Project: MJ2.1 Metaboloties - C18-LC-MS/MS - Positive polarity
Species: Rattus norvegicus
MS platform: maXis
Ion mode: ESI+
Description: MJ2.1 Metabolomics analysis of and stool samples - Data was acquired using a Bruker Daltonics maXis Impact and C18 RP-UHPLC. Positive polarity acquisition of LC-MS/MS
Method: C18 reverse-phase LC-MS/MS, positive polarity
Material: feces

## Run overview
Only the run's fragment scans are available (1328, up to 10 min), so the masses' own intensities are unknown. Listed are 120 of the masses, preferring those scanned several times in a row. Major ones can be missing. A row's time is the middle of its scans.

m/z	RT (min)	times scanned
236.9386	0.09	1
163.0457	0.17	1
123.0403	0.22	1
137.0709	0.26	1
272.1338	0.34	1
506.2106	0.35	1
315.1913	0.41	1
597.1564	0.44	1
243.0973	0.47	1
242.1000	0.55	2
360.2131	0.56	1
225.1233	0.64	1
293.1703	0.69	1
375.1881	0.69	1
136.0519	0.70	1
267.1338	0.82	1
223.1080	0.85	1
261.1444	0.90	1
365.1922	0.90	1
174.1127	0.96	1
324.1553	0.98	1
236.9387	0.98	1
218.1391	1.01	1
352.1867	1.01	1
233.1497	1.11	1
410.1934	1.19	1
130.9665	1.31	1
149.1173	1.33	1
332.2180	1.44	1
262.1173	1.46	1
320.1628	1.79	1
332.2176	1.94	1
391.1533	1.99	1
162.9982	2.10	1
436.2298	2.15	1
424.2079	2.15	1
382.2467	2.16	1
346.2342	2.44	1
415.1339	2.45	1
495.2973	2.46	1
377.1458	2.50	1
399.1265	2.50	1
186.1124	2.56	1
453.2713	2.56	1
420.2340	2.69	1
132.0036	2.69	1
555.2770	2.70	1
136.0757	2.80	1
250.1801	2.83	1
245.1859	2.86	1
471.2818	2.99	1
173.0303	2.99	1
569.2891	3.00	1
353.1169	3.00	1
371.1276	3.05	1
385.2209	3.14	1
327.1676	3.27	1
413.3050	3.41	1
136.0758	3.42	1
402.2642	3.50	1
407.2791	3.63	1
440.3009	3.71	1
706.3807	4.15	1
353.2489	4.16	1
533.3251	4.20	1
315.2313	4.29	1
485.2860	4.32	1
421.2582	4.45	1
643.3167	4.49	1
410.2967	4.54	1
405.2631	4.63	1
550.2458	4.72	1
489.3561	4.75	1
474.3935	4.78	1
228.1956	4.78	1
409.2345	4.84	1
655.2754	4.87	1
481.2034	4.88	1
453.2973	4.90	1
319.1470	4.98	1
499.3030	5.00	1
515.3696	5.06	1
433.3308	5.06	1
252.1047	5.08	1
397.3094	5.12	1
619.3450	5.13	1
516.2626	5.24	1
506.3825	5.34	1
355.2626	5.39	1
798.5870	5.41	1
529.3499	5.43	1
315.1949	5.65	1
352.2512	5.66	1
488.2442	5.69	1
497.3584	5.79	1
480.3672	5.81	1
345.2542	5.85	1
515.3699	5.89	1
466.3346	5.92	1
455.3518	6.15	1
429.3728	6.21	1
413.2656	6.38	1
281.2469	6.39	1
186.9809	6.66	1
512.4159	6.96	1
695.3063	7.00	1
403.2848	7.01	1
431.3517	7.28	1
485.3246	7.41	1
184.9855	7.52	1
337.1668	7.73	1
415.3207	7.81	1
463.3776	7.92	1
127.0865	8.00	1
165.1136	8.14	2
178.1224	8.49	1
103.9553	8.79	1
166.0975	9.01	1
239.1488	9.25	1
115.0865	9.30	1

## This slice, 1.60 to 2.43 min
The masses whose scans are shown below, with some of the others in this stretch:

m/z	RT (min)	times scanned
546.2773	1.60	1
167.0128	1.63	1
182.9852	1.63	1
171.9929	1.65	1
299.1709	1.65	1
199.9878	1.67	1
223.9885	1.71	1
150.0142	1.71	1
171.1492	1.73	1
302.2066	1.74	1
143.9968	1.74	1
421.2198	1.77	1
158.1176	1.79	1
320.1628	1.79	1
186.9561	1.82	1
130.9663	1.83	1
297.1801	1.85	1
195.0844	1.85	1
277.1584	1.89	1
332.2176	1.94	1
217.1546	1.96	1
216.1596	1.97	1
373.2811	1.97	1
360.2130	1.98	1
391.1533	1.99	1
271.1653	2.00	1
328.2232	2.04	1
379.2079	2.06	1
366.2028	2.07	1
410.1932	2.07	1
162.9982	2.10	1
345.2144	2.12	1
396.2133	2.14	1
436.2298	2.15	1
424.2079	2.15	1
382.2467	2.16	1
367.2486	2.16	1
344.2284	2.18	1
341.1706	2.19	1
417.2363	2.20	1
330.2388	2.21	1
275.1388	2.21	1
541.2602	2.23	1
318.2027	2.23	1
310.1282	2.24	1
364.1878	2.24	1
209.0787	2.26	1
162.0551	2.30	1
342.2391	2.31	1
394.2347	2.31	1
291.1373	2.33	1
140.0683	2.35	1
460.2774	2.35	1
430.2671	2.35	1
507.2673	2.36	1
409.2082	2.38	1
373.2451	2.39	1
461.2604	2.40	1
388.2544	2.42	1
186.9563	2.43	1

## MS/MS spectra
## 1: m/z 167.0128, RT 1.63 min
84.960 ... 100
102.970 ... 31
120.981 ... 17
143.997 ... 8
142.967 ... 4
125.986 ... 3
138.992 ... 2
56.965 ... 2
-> Likely inorganic or metal-containing ion. Estimated probability 0.80.

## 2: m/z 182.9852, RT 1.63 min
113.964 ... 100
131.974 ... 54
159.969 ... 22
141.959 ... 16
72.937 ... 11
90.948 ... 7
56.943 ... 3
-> Likely inorganic or metal-containing ion. Estimated probability 0.80.

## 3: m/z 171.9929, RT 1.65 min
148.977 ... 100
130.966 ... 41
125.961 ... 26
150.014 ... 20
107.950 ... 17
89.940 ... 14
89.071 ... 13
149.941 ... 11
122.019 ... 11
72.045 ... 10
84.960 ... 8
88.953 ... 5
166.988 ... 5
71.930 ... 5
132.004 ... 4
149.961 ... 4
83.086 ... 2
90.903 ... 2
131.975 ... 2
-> Likely inorganic or metal-containing ion. Estimated probability 0.80.

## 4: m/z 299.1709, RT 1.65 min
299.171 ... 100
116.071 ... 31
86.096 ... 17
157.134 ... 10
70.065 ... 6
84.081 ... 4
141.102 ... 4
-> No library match. Formula candidates: C13H23N4O4+, score 0.70. Top candidate: [M+H]+ of C13H22N4O4. Assuming C13H23N4O4+: assigned product ions: 157.134 C8H17N2O+, 141.102 C7H13N2O+, 116.071 C5H10NO2+, 86.096 C5H12N+, 84.081 C5H10N+, 70.065 C4H8N+.

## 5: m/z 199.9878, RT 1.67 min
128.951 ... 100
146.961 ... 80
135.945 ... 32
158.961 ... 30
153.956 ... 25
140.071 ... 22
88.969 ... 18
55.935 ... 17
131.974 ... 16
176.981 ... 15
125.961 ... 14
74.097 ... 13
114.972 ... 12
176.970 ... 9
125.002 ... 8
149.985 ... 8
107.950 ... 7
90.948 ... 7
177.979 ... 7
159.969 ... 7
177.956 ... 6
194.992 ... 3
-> Likely inorganic or metal-containing ion. Estimated probability 0.80.

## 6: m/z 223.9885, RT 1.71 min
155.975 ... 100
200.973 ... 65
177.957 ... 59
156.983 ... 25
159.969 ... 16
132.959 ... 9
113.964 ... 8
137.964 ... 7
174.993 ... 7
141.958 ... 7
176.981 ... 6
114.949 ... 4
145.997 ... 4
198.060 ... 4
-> Likely inorganic or metal-containing ion. Estimated probability 0.80.

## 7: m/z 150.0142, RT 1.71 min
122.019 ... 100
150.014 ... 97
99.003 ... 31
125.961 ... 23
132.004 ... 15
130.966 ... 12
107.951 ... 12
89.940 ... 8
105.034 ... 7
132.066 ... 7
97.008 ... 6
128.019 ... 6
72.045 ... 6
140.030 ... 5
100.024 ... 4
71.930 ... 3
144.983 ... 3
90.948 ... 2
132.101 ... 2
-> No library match. No confident formula. Neutral losses: H2O to 132.004, CO to 122.019.

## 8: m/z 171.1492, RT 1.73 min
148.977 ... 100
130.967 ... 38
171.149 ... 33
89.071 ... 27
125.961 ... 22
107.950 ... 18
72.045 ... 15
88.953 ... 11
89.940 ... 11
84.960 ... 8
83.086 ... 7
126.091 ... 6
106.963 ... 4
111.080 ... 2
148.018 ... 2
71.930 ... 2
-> Best ion formula, uncertain: C9H19N2O+. Much of the strong signal is not assigned to this ion.

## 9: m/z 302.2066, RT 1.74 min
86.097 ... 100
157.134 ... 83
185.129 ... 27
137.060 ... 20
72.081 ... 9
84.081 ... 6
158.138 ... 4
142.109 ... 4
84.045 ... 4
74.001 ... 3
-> [M+H]+ of C14H27N3O4; a weak lead is Ala-Ile-Val, CCC(C)C(NC(=O)C(C)N)C(=O)NC(C(=O)O)C(C)C or something close to it. Estimated probability 0.58.
Assigned peaks:
  72.081 = C4H10N+
  84.081 = C5H10N+
  86.097 = C5H12N+
  137.060 = C8H9O2+
  157.134 = C8H17N2O+
  185.129 = C9H17N2O2+

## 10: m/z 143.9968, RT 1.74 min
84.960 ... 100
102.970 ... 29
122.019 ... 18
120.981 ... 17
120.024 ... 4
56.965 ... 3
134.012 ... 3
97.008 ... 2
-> Likely inorganic or metal-containing ion. Estimated probability 0.80.

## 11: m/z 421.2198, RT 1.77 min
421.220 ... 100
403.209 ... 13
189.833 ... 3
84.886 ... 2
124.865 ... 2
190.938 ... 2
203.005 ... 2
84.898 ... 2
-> Best ion formula, uncertain: C21H34NaO7+.

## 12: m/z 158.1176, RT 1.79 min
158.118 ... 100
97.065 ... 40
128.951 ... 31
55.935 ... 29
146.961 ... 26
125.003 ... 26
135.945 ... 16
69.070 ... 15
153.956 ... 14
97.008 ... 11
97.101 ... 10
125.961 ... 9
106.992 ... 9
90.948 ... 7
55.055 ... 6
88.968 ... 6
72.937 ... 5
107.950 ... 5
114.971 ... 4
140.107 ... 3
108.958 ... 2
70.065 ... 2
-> The ion is C8H16NO2+. This scan alone may not settle the call.

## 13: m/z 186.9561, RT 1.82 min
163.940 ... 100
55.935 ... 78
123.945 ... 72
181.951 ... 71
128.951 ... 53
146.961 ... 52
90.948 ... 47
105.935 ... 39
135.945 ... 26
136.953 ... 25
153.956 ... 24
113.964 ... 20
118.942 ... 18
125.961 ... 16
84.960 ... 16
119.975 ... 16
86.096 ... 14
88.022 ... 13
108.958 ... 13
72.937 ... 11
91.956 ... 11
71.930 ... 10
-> Likely inorganic or metal-containing ion. Estimated probability 0.80.

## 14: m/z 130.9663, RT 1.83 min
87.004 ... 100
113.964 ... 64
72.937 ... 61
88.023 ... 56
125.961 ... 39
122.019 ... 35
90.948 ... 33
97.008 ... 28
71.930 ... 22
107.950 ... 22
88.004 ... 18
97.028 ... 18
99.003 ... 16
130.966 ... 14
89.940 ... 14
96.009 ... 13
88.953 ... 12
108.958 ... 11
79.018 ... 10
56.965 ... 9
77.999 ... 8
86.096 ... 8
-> Likely iron adduct ion: FeC2H5NO2+. Estimated probability 0.97.

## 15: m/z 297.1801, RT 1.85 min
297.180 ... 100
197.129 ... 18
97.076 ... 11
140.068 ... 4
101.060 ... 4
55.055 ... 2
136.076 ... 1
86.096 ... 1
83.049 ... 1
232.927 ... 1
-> Best ion formula, uncertain: C15H25N2O4+. This scan alone may not settle the call. Estimated probability 0.78.
Assigned peaks:
  55.055 = C4H7+
  83.049 = C5H7O+
  86.096 = C5H12N+
  97.076 = C5H9N2+
  101.060 = C5H9O2+
  136.076 = C8H10NO+
  197.129 = C10H17N2O2+
  297.180 = C15H25N2O4+ (precursor)

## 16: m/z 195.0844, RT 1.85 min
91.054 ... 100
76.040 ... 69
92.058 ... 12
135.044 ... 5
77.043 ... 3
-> [M+H]+ of C10H11NO3, probably Phenylacetylglycine, O=C(O)CNC(=O)Cc1ccccc1. Estimated probability 0.86. Likely class: Carboxylic acids and derivatives. The selected precursor is its M+1 isotope peak.

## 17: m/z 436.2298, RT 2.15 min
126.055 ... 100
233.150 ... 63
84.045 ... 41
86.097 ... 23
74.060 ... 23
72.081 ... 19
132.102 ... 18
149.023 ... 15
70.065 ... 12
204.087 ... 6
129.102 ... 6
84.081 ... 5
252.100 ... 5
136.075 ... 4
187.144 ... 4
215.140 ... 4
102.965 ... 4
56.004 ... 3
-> Best ion formula, uncertain: C18H34N3O9+. Estimated probability 0.67.
Assigned peaks:
  70.065 = C4H8N+
  72.081 = C4H10N+
  74.060 = C3H8NO+
  84.045 = C4H6NO+
  84.081 = C5H10N+
  86.097 = C5H12N+
  126.055 = C6H8NO2+
  129.102 = C6H13N2O+
  132.102 = C6H14NO2+
  136.075 = C8H10NO+
  149.023 = C8H5O3+
  187.144 = C9H19N2O2+
  204.087 = C8H14NO5+
  233.150 = C10H21N2O4+

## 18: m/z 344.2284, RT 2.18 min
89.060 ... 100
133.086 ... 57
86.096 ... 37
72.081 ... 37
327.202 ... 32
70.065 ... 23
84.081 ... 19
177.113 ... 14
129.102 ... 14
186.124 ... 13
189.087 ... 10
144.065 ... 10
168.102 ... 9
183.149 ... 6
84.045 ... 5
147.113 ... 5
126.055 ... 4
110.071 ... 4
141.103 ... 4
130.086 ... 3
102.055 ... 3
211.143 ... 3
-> Best ion formula, uncertain: C14H34NO8+. Estimated probability 0.57.
Assigned peaks:
  89.060 = C4H9O2+
  133.086 = C6H13O3+
  168.102 = C9H14NO2+
  177.113 = C8H17O4+
  327.202 = C14H31O8+

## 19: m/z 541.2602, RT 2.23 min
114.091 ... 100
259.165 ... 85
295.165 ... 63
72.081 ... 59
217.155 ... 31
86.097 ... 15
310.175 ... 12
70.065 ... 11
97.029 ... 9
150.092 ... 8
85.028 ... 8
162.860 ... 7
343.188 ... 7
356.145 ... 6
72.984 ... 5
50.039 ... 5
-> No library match. Formula candidates: C22H41N2O13+, score 0.27. Neutral losses: C12H20O10 to 217.155. By mass alone: 150.092 C9H12NO+, 114.091 C6H12NO+, 97.029 C5H5O2+, 86.097 C5H12N+, 85.028 C4H5O2+, 72.081 C4H10N+, 70.065 C4H8N+.

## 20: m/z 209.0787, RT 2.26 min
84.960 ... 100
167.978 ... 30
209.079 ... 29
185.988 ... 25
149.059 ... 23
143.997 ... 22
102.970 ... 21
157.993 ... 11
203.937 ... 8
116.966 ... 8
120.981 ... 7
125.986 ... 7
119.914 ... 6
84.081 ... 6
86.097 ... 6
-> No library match. No confident formula.

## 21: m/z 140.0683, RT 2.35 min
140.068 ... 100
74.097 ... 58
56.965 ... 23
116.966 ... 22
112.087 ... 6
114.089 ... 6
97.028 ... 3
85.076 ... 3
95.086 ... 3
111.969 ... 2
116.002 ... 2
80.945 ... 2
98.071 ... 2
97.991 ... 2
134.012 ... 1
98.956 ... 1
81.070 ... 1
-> Best ion formula, uncertain: C5H11NNaO2+. This ion alone may not settle the call.

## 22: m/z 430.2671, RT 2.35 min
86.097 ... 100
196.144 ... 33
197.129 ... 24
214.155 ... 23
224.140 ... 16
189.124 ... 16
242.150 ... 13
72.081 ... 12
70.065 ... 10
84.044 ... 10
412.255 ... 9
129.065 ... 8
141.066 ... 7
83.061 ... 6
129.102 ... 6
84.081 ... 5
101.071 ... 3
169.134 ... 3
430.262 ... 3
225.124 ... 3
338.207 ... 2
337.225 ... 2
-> C19H36N5O6+; most likely C19H35N5O6 as [M+H]+. No structure assigned. Estimated probability 0.90. Likely class: Polypeptides.
Possible structures for C19H35N5O6 [M+H]+ (probability):
  CC(C)CC(NC(=O)C(N)CCC(N)=O)C(=O)NC(CC(C)C)C(=O)NCC(=O)O: 0.17
  none of these: 0.83
Assigned peaks:
  70.065 = C4H8N+
  72.081 = C4H10N+
  83.061 = C4H7N2+
  84.044 = C4H6NO+
  84.081 = C5H10N+
  86.097 = C5H12N+
  129.065 = C5H9N2O2+
  129.102 = C6H13N2O+
  141.066 = C6H9N2O2+
  189.124 = C8H17N2O3+
  196.144 = C10H18N3O+
  197.129 = C10H17N2O2+
  214.155 = C10H20N3O2+
  224.140 = C11H18N3O2+
  242.150 = C11H20N3O3+
  412.255 = C19H34N5O5+
  430.262 = C19H36N5O6+ (precursor)

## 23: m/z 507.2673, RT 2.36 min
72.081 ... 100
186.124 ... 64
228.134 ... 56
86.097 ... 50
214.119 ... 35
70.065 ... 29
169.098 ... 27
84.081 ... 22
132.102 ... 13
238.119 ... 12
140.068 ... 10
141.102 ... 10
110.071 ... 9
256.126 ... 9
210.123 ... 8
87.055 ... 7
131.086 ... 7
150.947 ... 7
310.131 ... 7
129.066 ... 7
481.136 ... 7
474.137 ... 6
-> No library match. No confident formula. By mass alone: 131.086 C10H11+, 129.066 C5H9N2O2+, 87.055 C3H7N2O+, 86.097 C5H12N+, 84.081 C5H10N+, 72.081 C4H10N+, 70.065 C4H8N+. Often a marker: 86.097 (leucine or isoleucine immonium), 84.081 (lysine or pipecolate immonium), 70.065 (proline immonium); isomers are possible.

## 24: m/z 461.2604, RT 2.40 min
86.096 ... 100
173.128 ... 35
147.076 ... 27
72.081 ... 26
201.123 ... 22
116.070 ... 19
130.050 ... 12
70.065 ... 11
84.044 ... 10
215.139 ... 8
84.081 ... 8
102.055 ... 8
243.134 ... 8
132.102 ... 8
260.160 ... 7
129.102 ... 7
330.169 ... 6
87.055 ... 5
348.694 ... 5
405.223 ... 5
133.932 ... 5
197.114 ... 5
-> C20H37N4O8+; most likely C20H36N4O8 as [M+H]+. No structure assigned. Estimated probability 0.90.
Assigned peaks:
  70.065 = C4H8N+
  72.081 = C4H10N+
  84.044 = C4H6NO+
  84.081 = C5H10N+
  86.096 = C5H12N+
  87.055 = C3H7N2O+
  102.055 = C4H8NO2+
  116.070 = C5H10NO2+
  129.102 = C6H13N2O+
  130.050 = C5H8NO3+
  132.102 = C6H14NO2+
  147.076 = C5H11N2O3+
  173.128 = C8H17N2O2+
  197.114 = C6H17N2O5+
  201.123 = C9H17N2O3+
  215.139 = C10H19N2O3+
  243.134 = C11H19N2O4+
  260.160 = C11H22N3O4+
  330.169 = C19H24NO4+
  405.223 = C18H33N2O8+

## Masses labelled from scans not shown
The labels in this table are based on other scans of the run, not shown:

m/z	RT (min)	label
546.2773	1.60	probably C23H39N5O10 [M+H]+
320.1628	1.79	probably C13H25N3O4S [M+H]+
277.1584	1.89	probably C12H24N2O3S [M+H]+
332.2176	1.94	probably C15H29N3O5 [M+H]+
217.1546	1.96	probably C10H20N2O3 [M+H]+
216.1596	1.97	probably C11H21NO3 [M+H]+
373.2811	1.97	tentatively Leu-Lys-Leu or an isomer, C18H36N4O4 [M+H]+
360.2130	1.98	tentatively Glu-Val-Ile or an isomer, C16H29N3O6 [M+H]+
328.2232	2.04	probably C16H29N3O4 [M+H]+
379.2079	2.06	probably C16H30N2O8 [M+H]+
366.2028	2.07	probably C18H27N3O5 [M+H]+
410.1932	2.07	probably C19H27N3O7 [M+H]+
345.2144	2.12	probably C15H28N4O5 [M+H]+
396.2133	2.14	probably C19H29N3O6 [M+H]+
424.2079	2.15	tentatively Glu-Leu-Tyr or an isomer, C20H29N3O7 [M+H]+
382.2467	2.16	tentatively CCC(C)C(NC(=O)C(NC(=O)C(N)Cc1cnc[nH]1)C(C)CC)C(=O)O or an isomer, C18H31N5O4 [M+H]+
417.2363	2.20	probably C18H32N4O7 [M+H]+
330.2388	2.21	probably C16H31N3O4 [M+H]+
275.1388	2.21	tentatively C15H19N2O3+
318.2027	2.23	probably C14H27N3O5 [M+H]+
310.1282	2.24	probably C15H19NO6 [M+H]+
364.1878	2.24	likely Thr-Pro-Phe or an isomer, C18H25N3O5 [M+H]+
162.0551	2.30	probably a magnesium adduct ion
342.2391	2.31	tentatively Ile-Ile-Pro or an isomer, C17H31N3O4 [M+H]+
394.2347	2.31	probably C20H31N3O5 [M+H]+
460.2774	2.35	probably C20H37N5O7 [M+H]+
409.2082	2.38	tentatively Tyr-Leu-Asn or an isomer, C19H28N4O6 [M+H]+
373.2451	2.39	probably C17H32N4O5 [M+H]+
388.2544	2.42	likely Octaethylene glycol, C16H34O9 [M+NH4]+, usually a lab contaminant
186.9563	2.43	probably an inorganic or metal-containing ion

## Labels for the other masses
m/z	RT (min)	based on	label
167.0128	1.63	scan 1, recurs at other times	probably an inorganic or metal-containing ion (perhaps background, or a peak's tail)
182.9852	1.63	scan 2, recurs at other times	probably an inorganic or metal-containing ion (perhaps background, or a peak's tail)
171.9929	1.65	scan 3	probably an inorganic or metal-containing ion
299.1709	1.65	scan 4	no label
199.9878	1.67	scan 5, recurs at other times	probably an inorganic or metal-containing ion (perhaps background, or a peak's tail)
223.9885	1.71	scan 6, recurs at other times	probably an inorganic or metal-containing ion (perhaps background, or a peak's tail)
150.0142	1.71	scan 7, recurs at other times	no label (perhaps background, or a peak's tail)
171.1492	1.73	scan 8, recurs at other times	tentatively C9H19N2O+ (the spectrum may be mixed) (perhaps background, or a peak's tail)
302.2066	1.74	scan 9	tentatively Ala-Ile-Val or an isomer, C14H27N3O4 [M+H]+
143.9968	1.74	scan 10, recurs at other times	probably an inorganic or metal-containing ion (perhaps background, or a peak's tail)
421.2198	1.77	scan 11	tentatively C21H34NaO7+
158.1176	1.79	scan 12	probably C8H16NO2+
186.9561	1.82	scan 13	probably an inorganic or metal-containing ion
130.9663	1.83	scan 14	probably an iron adduct ion
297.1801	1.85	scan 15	tentatively C15H25N2O4+
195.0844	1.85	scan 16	perhaps an isotope peak of C10H12NO3+
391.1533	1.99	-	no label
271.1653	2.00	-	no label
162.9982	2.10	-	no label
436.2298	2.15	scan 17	tentatively C18H34N3O9+
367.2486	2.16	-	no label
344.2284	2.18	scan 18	tentatively C14H34NO8+
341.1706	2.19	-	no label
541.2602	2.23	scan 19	no label
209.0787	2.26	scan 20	no label
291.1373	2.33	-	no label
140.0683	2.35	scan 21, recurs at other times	tentatively C5H11NNaO2+ (perhaps background, or a peak's tail)
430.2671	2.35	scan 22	probably C19H35N5O6 [M+H]+
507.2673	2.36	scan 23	no label
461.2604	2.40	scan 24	probably C20H36N4O8 [M+H]+